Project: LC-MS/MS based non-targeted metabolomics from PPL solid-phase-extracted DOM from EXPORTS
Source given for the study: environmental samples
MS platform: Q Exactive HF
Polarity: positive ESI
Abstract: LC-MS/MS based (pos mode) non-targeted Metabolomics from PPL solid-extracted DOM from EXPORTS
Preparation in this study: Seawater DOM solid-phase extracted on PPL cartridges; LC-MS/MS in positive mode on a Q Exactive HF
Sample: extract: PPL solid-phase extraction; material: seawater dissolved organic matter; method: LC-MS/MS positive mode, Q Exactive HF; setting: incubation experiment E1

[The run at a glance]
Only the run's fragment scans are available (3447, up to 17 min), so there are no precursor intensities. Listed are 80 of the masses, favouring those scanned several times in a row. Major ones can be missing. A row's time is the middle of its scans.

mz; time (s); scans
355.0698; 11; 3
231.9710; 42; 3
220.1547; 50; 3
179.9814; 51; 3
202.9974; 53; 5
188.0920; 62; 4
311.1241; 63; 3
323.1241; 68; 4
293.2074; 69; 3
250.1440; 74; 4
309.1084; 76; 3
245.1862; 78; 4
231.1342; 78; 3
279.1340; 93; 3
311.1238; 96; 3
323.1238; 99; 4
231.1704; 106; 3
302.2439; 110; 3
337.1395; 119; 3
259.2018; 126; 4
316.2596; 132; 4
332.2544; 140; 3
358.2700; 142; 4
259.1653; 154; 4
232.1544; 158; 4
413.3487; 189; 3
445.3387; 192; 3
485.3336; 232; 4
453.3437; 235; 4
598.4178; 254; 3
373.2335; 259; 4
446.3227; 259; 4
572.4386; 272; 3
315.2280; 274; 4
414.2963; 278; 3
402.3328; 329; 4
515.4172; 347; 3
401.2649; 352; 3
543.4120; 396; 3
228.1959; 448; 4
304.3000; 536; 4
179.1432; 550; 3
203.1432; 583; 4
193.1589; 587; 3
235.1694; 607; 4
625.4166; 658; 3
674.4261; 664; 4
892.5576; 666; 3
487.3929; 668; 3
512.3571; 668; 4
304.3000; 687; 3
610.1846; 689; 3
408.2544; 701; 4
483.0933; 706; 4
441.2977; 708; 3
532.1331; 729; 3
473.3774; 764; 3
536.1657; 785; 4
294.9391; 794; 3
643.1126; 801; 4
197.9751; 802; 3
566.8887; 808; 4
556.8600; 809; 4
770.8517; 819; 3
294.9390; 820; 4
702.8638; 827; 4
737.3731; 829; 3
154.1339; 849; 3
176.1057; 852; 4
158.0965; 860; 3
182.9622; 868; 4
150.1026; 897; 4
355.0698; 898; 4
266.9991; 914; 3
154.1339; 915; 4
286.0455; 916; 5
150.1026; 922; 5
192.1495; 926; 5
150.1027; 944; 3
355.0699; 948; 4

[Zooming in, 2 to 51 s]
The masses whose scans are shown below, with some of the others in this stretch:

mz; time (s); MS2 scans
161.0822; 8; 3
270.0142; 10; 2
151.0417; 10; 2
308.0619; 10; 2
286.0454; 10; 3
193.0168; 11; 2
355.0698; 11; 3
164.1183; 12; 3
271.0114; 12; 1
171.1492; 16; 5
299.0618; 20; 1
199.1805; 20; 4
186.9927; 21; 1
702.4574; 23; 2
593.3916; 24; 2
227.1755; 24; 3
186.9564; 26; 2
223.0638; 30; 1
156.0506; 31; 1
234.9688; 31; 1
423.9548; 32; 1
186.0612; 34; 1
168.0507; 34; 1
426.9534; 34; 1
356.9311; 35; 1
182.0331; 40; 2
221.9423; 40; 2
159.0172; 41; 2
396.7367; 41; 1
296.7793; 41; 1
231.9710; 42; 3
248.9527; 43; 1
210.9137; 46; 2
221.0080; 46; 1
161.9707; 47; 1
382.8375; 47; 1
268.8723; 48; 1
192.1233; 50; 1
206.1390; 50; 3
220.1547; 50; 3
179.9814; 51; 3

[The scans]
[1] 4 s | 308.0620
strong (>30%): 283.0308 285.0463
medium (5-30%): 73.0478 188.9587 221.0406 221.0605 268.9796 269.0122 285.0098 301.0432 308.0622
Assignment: Reads as metal adduct ion.

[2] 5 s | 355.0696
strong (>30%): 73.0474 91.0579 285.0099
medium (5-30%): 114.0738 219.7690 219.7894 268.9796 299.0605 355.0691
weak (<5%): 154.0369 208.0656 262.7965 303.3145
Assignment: Reads as siloxane background ion.

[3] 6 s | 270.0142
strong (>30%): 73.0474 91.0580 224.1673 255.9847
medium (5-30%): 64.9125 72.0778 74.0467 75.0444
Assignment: Reads as siloxane background ion.

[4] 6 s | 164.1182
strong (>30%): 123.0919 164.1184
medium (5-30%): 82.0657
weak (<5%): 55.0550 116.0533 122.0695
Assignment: The ion is C9H14N3+.
Annotated peaks: 164.1184 C9H14N3+ precursor | 123.0919 C7H11N2+ (loss of C2H3N) | 82.0657 C5H8N+ (loss of C4H6N2) | 55.0550 C4H7+

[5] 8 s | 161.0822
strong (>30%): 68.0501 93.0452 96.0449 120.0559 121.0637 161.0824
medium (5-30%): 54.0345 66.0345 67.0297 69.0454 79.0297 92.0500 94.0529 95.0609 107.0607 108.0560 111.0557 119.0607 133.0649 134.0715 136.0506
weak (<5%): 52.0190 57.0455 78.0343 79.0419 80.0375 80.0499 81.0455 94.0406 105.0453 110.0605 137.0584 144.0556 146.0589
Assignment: The ion is C8H9N4+.
Annotated peaks: 161.0824 C8H9N4+ precursor | 134.0715 C7H8N3+ (loss of HCN) | 121.0637 C6H7N3+• | 120.0559 C6H6N3+ (loss of C2H3N) | 119.0607 C7H7N2+ (loss of CH2N2) | 108.0560 C5H6N3+ (loss of C3H3N) | 107.0607 C6H7N2+ (loss of C2H2N2) | 95.0609 C5H7N2+ (loss of C3H2N2) | 94.0406 C4H4N3+ (loss of C4H5N) | 93.0452 C5H5N2+ (loss of C3H4N2) | 92.0500 C6H6N+ (loss of C2H3N3) | 79.0297 C4H3N2+ (loss of C4H6N2) | 69.0454 C3H5N2+ (loss of C5H4N2) | 68.0501 C4H6N+ (loss of C4H3N3) | 67.0297 C3H3N2+ (loss of C5H6N2) | 66.0345 C4H4N+ (loss of C4H5N3) | 54.0345 C3H4N+

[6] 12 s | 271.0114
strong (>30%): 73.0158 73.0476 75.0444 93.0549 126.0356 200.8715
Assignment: Reads as inorganic or metal-containing ion. A better scan would help confirm this.

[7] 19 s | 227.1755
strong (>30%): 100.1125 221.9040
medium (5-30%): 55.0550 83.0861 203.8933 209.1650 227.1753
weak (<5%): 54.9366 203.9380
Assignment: The ion is C12H23N2O2+.
Annotated peaks: 227.1753 C12H23N2O2+ precursor | 209.1650 C12H21N2O+ (loss of H2O) | 100.1125 C6H14N+ | 83.0861 C6H11+ | 55.0550 C4H7+
Ranked candidates for C12H22N2O2 [M+H]+: 0.38 1,8-diazacyclotetradecane-2,7-dione, O=C1CCCCC(=O)NCCCCCCN1 | 0.62 not listed

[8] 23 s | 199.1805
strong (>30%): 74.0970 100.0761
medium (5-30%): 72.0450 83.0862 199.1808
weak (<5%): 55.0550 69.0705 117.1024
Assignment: C11H23N2O+; most likely C11H22N2O as [M+H]+. No structure assigned. Class: Organic carbonic acids and derivatives.
Annotated peaks: 199.1808 C11H23N2O+ precursor | 100.0761 C5H10NO+ (loss of C6H13N) | 83.0862 C6H11+ | 74.0970 C4H12N+ | 72.0450 C3H6NO+
Ranked candidates for C11H22N2O [M+H]+: 0.20 3-cyclohexyl-1,1-diethylurea, CCN(CC)C(=O)NC1CCCCC1 | 0.80 not listed

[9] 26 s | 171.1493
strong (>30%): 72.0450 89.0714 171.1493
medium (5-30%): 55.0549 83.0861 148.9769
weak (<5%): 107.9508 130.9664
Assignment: C9H19N2O+; most likely C9H18N2O as [M+H]+. No structure assigned.
Annotated peaks: 171.1493 C9H19N2O+ precursor | 89.0714 C3H9N2O+ (loss of C6H10) | 83.0861 C6H11+ (loss of C3H8N2O) | 72.0450 C3H6NO+ (loss of C6H13N) | 55.0549 C4H7+
Ranked candidates for C9H18N2O [M+H]+: 0.14 3-Cyclohexyl-1,1-dimethylurea, CN(C)C(=O)NC1CCCCC1 | 0.86 not listed

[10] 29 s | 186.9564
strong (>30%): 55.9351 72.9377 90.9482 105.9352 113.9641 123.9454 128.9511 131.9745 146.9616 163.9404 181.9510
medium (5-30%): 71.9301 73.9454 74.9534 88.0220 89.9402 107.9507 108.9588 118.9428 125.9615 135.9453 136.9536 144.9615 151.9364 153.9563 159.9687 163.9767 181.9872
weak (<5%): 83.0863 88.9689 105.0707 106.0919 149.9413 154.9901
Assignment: Reads as inorganic or metal-containing ion.

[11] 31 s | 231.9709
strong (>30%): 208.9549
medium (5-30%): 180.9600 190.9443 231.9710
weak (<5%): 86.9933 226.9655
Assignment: Reads as inorganic or metal-containing ion.

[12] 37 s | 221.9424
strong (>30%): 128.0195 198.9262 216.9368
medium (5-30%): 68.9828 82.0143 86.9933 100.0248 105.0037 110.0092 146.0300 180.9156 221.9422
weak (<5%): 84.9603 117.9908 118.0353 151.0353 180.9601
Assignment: Reads as metal adduct ion.

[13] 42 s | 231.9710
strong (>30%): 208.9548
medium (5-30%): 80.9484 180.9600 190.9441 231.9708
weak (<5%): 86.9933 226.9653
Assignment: Reads as inorganic or metal-containing ion.

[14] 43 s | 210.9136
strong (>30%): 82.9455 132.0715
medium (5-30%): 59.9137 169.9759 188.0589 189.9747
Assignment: Reads as inorganic or metal-containing ion.

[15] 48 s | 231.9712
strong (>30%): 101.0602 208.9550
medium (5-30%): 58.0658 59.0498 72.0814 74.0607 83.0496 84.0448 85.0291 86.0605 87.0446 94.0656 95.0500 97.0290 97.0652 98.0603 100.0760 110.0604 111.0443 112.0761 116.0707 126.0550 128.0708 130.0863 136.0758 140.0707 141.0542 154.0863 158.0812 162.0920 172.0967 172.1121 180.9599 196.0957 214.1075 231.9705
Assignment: Reads as inorganic or metal-containing ion. A better scan would help confirm this.

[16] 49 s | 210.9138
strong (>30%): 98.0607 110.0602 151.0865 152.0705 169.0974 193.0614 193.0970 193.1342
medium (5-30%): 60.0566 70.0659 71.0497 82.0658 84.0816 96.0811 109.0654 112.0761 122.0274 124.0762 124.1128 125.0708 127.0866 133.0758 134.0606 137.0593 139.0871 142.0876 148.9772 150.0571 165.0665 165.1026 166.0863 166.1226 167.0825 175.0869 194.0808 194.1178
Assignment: Formula: undetermined. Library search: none.

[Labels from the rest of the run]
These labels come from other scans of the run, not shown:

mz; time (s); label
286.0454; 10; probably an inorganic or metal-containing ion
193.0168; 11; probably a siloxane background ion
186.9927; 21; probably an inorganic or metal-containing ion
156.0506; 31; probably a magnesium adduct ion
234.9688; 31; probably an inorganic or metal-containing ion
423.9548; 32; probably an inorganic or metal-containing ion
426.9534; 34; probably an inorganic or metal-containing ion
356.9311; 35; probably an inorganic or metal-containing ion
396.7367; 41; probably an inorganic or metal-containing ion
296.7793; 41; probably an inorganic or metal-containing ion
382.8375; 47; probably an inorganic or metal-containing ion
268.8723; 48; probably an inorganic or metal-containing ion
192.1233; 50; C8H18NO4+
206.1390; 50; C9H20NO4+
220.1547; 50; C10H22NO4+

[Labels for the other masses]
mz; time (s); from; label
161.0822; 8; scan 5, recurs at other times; C8H9N4+ (perhaps background, or a peak's tail)
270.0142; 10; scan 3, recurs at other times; probably a siloxane background ion (perhaps background, or a peak's tail)
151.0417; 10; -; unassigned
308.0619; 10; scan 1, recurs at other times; probably a metal adduct ion (perhaps background, or a peak's tail)
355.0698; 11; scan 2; probably a siloxane background ion
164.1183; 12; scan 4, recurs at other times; C9H14N3+ (perhaps background, or a peak's tail)
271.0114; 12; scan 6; probably an inorganic or metal-containing ion
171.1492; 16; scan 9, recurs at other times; probably C9H18N2O [M+H]+ (perhaps background, or a peak's tail)
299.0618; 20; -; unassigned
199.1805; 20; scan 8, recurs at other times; probably C11H22N2O [M+H]+ (perhaps background, or a peak's tail)
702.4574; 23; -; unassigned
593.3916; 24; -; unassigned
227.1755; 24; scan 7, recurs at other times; C12H23N2O2+ (perhaps background, or a peak's tail)
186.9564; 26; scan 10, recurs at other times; probably an inorganic or metal-containing ion (perhaps background, or a peak's tail)
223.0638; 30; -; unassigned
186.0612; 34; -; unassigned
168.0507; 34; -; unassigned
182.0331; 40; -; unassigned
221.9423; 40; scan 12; probably a metal adduct ion
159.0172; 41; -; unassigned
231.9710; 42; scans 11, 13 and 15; probably an inorganic or metal-containing ion
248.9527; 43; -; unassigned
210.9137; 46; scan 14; probably an inorganic or metal-containing ion
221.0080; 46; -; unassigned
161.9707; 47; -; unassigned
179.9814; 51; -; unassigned